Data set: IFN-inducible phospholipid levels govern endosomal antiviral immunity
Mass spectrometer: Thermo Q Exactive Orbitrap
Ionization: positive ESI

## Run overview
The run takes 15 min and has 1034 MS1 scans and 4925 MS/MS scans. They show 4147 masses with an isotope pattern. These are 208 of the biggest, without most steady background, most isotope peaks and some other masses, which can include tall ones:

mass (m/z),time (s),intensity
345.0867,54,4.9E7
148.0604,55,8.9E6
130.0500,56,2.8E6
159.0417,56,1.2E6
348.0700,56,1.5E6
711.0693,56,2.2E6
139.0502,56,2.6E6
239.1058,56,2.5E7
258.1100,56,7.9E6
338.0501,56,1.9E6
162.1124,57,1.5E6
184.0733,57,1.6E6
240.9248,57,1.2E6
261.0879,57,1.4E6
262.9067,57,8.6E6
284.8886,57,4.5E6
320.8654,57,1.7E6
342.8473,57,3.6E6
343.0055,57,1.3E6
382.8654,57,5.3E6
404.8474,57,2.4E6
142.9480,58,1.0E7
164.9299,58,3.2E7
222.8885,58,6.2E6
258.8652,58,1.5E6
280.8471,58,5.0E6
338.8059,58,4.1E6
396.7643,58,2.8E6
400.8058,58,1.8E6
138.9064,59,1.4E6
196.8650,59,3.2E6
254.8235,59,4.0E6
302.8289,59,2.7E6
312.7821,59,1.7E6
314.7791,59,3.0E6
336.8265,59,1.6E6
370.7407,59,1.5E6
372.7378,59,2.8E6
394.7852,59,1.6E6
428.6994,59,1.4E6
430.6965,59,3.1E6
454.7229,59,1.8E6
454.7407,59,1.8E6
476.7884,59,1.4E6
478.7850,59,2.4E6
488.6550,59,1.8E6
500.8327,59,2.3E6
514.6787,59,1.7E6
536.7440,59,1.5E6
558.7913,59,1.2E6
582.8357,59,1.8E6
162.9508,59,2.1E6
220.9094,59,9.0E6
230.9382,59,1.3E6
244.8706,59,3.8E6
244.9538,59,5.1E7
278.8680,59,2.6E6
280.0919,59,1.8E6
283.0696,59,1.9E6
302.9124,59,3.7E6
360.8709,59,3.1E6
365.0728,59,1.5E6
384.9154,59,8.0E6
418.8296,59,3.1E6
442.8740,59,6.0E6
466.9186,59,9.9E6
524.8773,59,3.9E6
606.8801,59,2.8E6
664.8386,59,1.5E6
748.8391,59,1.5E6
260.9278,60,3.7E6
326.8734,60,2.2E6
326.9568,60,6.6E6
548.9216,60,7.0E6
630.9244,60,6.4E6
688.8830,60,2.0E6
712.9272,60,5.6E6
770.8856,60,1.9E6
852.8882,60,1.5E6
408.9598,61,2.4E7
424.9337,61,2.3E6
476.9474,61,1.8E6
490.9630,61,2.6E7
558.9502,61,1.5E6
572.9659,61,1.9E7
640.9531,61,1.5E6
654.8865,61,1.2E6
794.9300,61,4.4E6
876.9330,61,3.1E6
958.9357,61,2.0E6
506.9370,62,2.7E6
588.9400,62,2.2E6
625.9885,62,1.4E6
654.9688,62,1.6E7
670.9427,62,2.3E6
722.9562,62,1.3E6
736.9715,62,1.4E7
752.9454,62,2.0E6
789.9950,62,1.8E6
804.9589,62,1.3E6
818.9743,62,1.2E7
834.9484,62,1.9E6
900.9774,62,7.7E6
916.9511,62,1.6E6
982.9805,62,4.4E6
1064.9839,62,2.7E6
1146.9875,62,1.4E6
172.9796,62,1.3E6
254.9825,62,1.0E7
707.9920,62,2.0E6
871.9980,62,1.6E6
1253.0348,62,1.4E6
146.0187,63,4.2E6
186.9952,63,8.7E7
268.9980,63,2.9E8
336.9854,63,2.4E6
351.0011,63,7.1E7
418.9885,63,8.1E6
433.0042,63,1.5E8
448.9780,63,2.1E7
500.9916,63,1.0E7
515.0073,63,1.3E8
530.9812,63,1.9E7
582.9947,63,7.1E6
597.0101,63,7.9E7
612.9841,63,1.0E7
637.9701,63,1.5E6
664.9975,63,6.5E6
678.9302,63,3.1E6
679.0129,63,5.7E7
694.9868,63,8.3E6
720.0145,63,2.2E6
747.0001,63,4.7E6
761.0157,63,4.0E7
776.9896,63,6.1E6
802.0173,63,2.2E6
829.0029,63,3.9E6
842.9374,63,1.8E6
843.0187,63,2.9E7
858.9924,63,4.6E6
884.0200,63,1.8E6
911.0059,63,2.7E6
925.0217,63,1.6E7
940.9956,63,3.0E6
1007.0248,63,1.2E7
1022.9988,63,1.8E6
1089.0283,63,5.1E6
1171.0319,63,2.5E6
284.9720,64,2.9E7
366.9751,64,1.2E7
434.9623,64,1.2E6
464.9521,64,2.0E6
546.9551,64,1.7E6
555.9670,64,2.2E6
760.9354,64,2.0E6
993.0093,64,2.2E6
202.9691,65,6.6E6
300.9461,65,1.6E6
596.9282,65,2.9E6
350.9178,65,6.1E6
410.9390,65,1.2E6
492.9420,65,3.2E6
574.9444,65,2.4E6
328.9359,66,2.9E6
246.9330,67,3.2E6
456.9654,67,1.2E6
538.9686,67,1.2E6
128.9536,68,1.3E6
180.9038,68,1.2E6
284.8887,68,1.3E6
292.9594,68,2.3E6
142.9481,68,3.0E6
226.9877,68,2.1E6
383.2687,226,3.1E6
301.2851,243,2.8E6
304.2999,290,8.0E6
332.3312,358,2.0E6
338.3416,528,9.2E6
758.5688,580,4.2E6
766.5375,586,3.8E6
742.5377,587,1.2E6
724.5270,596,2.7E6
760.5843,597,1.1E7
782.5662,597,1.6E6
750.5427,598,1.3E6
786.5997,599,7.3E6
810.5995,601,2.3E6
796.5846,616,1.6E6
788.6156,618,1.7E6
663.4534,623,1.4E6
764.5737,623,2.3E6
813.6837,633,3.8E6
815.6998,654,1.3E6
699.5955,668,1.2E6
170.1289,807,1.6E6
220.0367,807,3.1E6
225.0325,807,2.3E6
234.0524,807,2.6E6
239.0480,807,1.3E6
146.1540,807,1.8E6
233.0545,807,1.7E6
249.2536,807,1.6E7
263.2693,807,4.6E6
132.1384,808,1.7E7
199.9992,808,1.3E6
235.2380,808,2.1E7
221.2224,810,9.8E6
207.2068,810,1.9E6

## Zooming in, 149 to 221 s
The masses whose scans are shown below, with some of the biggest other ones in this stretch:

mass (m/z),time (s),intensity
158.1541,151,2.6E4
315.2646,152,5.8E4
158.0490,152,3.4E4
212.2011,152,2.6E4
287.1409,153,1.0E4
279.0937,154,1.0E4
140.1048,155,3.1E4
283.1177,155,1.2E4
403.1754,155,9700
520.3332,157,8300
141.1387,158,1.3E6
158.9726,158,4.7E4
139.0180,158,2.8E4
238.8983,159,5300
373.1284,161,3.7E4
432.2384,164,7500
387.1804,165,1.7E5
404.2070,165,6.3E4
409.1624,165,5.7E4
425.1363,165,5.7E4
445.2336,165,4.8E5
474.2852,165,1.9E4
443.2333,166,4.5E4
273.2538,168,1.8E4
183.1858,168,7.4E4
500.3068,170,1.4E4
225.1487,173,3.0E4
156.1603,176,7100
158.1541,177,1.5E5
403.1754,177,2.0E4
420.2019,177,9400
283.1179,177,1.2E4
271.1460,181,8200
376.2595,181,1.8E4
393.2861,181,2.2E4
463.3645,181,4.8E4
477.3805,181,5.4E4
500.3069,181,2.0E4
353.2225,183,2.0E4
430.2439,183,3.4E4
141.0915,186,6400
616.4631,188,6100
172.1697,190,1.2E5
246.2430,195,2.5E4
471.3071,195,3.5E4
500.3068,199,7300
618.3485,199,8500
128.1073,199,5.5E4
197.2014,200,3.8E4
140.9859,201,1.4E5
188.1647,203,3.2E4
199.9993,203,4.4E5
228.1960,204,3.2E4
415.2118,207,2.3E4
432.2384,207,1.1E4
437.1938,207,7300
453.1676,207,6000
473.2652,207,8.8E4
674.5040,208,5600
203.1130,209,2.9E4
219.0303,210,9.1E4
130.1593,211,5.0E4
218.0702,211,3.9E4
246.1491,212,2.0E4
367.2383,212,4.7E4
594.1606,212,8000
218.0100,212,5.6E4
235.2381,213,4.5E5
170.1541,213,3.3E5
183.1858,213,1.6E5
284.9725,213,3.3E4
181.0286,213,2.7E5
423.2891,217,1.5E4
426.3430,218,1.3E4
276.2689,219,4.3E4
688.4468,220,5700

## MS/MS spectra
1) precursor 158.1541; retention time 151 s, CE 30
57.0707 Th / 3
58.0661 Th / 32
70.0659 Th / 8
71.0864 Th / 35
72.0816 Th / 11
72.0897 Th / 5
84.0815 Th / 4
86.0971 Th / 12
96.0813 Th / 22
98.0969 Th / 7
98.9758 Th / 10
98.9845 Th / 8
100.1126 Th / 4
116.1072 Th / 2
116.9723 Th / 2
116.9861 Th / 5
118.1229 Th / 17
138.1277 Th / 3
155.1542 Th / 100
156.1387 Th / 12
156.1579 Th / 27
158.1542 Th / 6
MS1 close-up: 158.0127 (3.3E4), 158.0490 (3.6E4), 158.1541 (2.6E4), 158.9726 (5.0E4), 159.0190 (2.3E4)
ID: C9H20NO+; most likely C9H19NO as [M+H]+. No structure assigned. The spectrum may be mixed.

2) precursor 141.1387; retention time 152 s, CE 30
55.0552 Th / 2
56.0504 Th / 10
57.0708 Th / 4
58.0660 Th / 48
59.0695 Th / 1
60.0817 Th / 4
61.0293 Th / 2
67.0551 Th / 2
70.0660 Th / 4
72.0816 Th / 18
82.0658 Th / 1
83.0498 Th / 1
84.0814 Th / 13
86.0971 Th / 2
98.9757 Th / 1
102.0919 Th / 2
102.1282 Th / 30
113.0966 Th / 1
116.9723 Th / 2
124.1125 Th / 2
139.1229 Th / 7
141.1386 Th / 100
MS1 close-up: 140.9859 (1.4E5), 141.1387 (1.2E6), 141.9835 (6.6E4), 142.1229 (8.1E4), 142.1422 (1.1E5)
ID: C8H17N2+; most likely C8H16N2 as [M+H]+. No structure assigned. Estimated probability 0.72.
Annotated peaks: 56.0504: C3H6N+; 57.0708: C4H9+; 58.0660: C3H8N+; 60.0817: C3H10N+; 70.0660: C4H8N+; 72.0816: C4H10N+; 84.0814: C5H10N+; 86.0971: C5H12N+; 102.1282: C6H16N+; 141.1386: precursor

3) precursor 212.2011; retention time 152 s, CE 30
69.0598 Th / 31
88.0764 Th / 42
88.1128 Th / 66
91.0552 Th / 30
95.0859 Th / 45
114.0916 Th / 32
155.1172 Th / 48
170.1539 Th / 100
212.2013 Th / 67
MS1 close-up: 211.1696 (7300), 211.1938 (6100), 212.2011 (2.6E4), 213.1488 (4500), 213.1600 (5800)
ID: C13H26NO+; most likely C13H25NO as [M+H]+. No structure assigned. Estimated probability 0.83.
Ranked candidates for C13H25NO [M+H]+: 0.27 N-pentyloct-7-enamide, C=CCCCCCC(=O)NCCCCC; 0.73 other
Annotated peaks: 88.0764: C4H10NO+; 88.1128: C5H14N+; 91.0552: C7H7+; 95.0859: C7H11+; 114.0916: C6H12NO+; 170.1539: C10H20NO+; 212.2013: precursor

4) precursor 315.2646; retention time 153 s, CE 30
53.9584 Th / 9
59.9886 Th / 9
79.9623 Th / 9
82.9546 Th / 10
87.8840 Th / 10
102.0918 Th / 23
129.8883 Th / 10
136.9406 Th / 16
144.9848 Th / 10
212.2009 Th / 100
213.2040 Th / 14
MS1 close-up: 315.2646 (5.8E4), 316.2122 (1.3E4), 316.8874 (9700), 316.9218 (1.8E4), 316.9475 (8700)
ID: Tentative composition C17H35N2O3+. This scan alone may not settle the call. Estimated probability 0.70.
Ranked candidates: 0.08 carboxymethyl-[3-(decanoylamino)propyl]-dimethylazanium, CCCCCCCCCC(=O)NCCC[N+](C)(C)CC(=O)O as [M]+; 0.03 2-[3-(decanoylamino)propyl-dimethylazaniumyl]acetate, CCCCCCCCCC(=O)NCCC[N+](C)(C)CC(=O)[O-] as [M+H]+; 0.89 other
Annotated peaks: 102.0918: C5H12NO+; 212.2009: C13H26NO+

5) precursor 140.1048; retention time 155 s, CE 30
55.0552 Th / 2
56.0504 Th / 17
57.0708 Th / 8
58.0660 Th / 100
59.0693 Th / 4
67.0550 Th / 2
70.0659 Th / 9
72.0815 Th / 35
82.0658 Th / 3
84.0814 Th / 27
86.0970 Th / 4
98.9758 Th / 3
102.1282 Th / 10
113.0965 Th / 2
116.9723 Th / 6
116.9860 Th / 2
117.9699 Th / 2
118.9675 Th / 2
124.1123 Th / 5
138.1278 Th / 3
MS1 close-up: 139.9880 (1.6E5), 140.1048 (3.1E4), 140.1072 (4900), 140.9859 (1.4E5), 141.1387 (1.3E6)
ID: Tentative composition C6H15NNaO+. Estimated probability 0.79. The spectrum may be mixed.
Ranked candidates for C6H15NO [M+Na]+: 0.15 N,N-Diethylethanolamine, CCN(CC)CCO; 0.85 other
Annotated peaks: 56.0504: C3H6N+; 57.0708: C4H9+; 58.0660: C3H8N+; 70.0659: C4H8N+; 72.0815: C4H10N+; 84.0814: C5H10N+; 86.0970: C5H12N+

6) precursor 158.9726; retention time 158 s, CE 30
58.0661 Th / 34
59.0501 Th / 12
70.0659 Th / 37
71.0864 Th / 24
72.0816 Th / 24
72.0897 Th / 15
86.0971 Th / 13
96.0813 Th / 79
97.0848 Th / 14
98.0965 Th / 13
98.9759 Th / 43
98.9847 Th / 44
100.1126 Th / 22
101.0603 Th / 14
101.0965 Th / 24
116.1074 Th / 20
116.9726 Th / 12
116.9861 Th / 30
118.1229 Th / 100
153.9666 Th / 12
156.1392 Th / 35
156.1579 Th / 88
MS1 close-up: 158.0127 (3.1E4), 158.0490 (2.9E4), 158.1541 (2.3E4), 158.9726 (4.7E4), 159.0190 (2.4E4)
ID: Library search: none. No formula scored well. The spectrum may be mixed.

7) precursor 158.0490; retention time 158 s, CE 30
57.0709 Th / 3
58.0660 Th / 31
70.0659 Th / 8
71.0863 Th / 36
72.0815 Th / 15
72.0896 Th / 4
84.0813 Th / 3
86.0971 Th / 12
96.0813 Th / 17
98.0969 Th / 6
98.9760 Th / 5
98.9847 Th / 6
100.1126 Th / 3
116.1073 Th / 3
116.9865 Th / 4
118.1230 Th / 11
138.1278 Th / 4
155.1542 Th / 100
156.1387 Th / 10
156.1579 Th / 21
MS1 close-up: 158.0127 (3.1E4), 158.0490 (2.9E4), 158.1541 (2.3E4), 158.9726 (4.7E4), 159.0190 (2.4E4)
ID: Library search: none. No formula scored well. The spectrum may be mixed.

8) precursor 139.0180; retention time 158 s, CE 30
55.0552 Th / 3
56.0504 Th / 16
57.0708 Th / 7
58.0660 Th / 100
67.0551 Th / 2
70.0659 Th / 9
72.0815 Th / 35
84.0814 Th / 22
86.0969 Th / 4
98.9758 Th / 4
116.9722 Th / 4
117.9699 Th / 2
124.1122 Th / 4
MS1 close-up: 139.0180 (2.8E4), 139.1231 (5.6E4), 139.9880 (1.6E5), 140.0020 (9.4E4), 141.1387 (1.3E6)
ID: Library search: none. No formula scored well. The spectrum may be mixed.

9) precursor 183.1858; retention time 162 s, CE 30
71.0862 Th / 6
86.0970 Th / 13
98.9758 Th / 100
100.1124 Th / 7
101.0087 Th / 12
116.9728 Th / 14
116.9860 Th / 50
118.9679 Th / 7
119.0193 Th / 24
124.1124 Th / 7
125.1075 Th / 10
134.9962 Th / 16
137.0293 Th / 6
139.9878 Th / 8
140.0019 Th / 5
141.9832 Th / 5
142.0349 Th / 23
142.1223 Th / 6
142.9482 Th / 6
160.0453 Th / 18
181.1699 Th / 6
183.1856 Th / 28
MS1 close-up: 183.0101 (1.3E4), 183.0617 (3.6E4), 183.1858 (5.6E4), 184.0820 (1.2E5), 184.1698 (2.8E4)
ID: Tentative composition C11H23N2+. This spectrum alone may not be enough to confirm it. Some main peaks are unassigned, so the spectrum may be mixed. The spectrum may be mixed.

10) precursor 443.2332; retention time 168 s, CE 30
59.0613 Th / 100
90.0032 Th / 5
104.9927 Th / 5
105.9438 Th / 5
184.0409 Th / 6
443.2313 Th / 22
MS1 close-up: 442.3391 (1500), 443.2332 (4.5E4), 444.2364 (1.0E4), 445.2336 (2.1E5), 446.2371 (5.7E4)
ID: Tentative composition C28H31N2O3+. Estimated probability 0.60.
Annotated peaks: 59.0613: C2H7N2+; 184.0409: C11H6NO2+; 443.2313: precursor

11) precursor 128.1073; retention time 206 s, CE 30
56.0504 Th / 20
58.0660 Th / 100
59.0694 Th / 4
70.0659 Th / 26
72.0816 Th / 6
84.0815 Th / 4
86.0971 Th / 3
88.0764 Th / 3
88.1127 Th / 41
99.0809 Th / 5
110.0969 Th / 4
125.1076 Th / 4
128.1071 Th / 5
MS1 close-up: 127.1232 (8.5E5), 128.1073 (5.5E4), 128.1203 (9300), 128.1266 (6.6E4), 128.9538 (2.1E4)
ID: C7H14NO+; most likely C7H13NO as [M+H]+. No structure assigned. Estimated probability 0.86. The spectrum may be mixed.
Annotated peaks: 56.0504: C3H6N+; 58.0660: C3H8N+; 70.0659: C4H8N+; 72.0816: C4H10N+; 99.0809: C6H11O+; 110.0969: C7H12N+; 128.1071: precursor

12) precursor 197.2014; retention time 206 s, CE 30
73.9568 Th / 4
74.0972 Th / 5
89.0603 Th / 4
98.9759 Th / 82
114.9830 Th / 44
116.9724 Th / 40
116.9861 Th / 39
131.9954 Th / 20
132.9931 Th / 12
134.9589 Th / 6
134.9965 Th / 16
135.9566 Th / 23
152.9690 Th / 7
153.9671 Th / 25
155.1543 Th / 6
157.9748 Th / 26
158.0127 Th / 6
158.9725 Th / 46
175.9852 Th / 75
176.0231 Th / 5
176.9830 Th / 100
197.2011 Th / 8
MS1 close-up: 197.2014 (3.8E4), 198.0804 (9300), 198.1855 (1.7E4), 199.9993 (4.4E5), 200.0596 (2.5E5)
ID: Tentative composition C12H25N2+. This spectrum alone may not be enough to confirm it. Some main peaks are unassigned, so the spectrum may be mixed.

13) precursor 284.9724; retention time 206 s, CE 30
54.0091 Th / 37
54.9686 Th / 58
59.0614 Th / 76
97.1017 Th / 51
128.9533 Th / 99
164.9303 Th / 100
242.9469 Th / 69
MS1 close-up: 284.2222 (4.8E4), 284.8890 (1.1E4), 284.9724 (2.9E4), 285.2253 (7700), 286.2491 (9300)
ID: Likely inorganic or metal-containing ion. Estimated probability 0.65. The spectrum may be mixed.

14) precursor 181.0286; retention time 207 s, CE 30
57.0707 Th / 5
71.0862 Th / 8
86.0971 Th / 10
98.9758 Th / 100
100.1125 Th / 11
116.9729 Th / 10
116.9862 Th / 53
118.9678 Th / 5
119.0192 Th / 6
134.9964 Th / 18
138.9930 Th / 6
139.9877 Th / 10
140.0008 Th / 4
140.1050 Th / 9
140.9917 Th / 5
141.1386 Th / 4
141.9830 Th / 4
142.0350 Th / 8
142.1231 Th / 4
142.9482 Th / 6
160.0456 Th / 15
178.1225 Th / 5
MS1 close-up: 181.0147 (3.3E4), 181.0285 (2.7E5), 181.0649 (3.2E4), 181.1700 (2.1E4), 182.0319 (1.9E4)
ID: Likely calcium adduct ion: CaC6H9N2O2+. Estimated probability 0.68.

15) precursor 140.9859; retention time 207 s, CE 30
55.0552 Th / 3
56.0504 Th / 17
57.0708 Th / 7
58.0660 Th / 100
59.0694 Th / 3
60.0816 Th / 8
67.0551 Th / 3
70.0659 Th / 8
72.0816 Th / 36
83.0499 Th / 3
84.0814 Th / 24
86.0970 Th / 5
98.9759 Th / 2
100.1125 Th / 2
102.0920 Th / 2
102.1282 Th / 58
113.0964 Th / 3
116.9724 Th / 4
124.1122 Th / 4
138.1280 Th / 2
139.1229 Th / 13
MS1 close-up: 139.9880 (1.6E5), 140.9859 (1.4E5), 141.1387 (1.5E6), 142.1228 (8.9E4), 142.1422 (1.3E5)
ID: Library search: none. No formula scored well. The spectrum may be mixed.

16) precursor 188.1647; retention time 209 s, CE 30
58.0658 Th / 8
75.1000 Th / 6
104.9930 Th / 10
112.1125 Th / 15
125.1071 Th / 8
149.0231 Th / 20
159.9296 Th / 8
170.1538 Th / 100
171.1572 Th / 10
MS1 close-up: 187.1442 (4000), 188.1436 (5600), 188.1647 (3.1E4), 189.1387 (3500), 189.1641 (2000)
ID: Tentative composition C10H22NO2+. This ion alone may not settle the call. Estimated probability 0.82.
Annotated peaks: 58.0658: C3H8N+; 112.1125: C7H14N+; 170.1538: C10H20NO+

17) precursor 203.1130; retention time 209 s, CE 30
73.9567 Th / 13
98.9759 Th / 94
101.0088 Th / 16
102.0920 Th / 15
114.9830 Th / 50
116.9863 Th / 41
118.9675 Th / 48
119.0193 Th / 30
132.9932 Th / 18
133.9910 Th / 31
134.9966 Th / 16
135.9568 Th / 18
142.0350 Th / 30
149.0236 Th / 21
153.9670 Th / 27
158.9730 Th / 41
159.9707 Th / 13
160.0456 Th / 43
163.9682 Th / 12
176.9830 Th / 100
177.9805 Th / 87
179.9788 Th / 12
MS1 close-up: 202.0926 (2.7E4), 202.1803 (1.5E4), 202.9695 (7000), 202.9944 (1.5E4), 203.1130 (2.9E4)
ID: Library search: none. No formula scored well. Small ions: 102.0920 C5H12NO+. The spectrum may be mixed.

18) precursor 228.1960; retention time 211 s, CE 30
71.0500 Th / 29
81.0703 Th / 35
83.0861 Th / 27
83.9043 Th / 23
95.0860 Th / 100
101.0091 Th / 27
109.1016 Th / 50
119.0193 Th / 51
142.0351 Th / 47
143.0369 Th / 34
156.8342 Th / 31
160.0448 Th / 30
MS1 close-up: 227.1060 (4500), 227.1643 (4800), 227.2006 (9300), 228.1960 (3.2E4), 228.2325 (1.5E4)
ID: Tentative composition C13H26NO2+.

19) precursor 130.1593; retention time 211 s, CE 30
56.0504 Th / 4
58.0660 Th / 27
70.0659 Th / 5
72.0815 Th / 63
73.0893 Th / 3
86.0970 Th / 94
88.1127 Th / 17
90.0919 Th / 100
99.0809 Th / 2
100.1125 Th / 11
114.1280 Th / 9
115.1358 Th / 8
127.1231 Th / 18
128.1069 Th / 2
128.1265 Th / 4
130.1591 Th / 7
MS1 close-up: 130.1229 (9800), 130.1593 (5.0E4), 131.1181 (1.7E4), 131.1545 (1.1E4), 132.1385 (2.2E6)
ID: The ion is C8H20N+. Estimated probability 0.95. Class: Organonitrogen compounds.
Ranked candidates for C8H20N [M]+: 0.06 diethyl-methyl-propylazanium, CCC[N+](C)(CC)CC; 0.04 Tetraethylammonium, CC[N+](CC)(CC)CC; 0.90 other
Annotated peaks: 58.0660: C3H8N+; 72.0815: C4H10N+; 86.0970: C5H12N+; 88.1127: C5H14N+; 100.1125: C6H14N+; 114.1280: C7H16N+; 130.1591: precursor

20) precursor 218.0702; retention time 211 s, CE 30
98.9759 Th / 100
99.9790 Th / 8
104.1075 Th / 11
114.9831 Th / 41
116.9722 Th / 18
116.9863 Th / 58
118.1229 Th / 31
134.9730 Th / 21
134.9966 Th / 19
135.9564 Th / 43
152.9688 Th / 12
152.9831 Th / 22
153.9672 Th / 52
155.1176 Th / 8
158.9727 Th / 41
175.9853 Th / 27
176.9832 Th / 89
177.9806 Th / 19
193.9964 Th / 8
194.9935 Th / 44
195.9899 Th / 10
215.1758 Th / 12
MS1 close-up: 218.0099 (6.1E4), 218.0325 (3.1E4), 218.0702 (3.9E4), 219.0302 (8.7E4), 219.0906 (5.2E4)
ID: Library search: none. No formula scored well. The spectrum may be mixed.

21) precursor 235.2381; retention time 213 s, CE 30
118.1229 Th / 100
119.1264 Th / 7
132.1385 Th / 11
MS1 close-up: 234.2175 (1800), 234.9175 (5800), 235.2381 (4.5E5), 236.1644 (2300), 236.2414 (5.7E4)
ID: Tentative composition C12H31N2O2+. This spectrum alone may not be enough to confirm it. Estimated probability 0.67.
Annotated peaks: 118.1229: C6H16NO+; 132.1385: C7H18NO+

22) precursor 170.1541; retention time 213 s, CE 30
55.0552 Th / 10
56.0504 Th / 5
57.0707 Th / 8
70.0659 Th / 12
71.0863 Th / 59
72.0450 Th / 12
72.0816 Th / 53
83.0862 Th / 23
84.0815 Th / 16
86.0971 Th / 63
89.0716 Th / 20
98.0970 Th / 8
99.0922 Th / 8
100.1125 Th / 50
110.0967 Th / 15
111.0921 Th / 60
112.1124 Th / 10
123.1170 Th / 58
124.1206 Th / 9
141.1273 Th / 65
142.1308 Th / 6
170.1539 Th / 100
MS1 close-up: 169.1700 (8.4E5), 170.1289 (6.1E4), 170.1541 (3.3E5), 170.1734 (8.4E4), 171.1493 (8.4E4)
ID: C10H20NO+; most likely C10H19NO as [M+H]+. No structure assigned. Estimated probability 0.84.
Annotated peaks: 55.0552: C4H7+; 56.0504: C3H6N+; 57.0707: C4H9+; 70.0659: C4H8N+; 71.0863: C5H11+; 72.0450: C3H6NO+; 72.0816: C4H10N+; 83.0862: C6H11+; 84.0815: C5H10N+; 86.0971: C5H12N+; 98.0970: C6H12N+; 100.1125: C6H14N+; 110.0967: C7H12N+; 112.1124: C7H14N+; 123.1170: C9H15+; 141.1273: C9H17O+; 170.1539: precursor

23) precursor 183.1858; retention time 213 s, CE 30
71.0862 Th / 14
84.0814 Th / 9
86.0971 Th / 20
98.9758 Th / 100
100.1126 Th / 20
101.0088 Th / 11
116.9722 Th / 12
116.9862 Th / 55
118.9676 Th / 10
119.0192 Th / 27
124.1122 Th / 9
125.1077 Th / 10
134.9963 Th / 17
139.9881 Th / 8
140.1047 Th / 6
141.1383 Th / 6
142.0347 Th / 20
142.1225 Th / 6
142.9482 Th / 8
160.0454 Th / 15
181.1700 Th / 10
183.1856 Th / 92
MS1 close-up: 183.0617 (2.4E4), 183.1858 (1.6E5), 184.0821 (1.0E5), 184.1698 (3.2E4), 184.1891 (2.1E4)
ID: Tentative composition C11H23N2+. This spectrum alone may not be enough to confirm it. Some main peaks are unassigned, so the spectrum may be mixed.

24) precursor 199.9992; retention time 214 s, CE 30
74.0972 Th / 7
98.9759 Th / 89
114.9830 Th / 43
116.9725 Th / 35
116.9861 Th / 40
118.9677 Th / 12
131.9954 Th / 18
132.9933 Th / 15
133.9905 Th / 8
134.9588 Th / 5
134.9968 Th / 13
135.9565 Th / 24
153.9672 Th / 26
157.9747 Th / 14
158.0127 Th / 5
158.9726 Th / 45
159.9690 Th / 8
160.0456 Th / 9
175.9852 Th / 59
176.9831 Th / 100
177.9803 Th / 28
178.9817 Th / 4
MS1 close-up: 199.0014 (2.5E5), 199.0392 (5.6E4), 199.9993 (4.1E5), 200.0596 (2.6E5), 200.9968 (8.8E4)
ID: Likely inorganic or metal-containing ion. Estimated probability 0.80.

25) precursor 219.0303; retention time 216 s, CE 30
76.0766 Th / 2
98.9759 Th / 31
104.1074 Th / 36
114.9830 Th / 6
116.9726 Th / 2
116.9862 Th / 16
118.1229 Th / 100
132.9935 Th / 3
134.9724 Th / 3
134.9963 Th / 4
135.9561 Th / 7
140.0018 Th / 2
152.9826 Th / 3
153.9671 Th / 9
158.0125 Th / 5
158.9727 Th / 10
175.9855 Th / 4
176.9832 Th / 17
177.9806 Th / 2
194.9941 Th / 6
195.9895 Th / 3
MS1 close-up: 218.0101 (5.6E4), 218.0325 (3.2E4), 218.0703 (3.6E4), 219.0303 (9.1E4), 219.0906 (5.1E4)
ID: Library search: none. No formula scored well. The spectrum may be mixed.

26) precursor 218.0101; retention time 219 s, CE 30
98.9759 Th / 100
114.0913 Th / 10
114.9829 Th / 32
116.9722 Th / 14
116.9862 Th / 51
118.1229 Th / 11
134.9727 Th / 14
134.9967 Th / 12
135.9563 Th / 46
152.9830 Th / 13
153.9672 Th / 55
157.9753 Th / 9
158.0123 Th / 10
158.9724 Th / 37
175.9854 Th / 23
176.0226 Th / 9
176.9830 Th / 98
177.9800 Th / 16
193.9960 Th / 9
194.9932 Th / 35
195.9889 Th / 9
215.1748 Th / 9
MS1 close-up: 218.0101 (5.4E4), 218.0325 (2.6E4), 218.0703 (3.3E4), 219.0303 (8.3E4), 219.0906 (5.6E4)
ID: Likely inorganic or metal-containing ion. Estimated probability 0.80. The spectrum may be mixed.

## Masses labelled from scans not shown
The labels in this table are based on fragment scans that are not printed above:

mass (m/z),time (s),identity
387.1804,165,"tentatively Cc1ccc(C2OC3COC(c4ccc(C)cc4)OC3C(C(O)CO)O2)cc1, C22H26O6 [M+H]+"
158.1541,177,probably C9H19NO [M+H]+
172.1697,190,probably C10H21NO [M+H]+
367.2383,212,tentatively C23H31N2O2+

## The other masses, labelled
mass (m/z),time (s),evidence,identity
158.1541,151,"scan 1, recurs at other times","probably C9H19NO [M+H]+ (the spectrum may be mixed) (perhaps background, or a peak's tail)"
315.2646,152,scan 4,tentatively C17H35N2O3+
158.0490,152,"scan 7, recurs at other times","no label (perhaps background, or a peak's tail)"
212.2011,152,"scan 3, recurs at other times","probably C13H25NO [M+H]+ (perhaps background, or a peak's tail)"
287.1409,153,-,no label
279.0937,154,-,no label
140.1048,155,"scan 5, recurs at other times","tentatively C6H15NNaO+ (the spectrum may be mixed) (perhaps background, or a peak's tail)"
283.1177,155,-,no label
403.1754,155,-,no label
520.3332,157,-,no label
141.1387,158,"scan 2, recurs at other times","probably C8H16N2 [M+H]+ (perhaps background, or a peak's tail)"
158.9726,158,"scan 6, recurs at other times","no label (perhaps background, or a peak's tail)"
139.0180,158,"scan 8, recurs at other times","no label (perhaps background, or a peak's tail)"
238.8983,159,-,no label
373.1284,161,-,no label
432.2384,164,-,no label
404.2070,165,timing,probably [M+NH4]+ of the molecule that gives 387.1804 (C22H26O6)
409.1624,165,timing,probably [M+Na]+ of the molecule that gives 387.1804 (C22H26O6)
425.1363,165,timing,probably [M+K]+ of the molecule that gives 387.1804 (C22H26O6)
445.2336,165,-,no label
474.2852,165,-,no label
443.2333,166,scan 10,tentatively C28H31N2O3+
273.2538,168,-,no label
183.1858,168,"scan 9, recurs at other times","tentatively C11H23N2+ (the spectrum may be mixed) (perhaps background, or a peak's tail)"
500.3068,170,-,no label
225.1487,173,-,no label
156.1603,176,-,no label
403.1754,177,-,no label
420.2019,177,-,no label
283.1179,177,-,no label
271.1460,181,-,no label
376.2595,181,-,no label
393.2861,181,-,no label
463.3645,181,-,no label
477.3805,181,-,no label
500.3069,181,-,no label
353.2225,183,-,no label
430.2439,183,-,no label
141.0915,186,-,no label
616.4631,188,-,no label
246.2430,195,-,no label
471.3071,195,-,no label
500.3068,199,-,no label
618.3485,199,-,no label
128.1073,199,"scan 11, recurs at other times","probably C7H13NO [M+H]+ (the spectrum may be mixed) (perhaps background, or a peak's tail)"
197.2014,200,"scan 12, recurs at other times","tentatively C12H25N2+ (the spectrum may be mixed) (perhaps background, or a peak's tail)"
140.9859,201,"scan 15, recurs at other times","no label (perhaps background, or a peak's tail)"
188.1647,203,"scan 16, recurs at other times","tentatively C10H22NO2+ (perhaps background, or a peak's tail)"
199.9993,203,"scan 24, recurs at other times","probably an inorganic or metal-containing ion (perhaps background, or a peak's tail)"
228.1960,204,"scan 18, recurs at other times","tentatively C13H26NO2+ (perhaps background, or a peak's tail)"
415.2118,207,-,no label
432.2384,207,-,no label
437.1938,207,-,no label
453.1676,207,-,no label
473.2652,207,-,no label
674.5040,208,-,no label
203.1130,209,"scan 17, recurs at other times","no label (perhaps background, or a peak's tail)"
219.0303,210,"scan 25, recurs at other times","no label (perhaps background, or a peak's tail)"
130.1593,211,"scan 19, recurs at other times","C8H20N+ (perhaps background, or a peak's tail)"
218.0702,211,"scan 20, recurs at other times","no label (perhaps background, or a peak's tail)"
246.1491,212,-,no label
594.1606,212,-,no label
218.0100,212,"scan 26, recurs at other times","probably an inorganic or metal-containing ion (perhaps background, or a peak's tail)"
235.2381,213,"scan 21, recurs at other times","tentatively C12H31N2O2+ (perhaps background, or a peak's tail)"
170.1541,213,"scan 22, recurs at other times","probably C10H19NO [M+H]+ (perhaps background, or a peak's tail)"
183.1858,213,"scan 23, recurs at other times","tentatively C11H23N2+ (the spectrum may be mixed) (perhaps background, or a peak's tail)"
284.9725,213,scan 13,probably an inorganic or metal-containing ion
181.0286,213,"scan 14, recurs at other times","probably a calcium adduct ion (perhaps background, or a peak's tail)"
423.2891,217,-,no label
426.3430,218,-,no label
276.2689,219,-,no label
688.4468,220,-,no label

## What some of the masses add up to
- At 165 s, 4 masses probably come from one molecule, tentatively Cc1ccc(C2OC3COC(c4ccc(C)cc4)OC3C(C(O)CO)O2)cc1 (C22H26O6): 387.1804 [M+H]+, 409.1624 [M+Na]+, 404.2070 [M+NH4]+ and 425.1363 [M+K]+.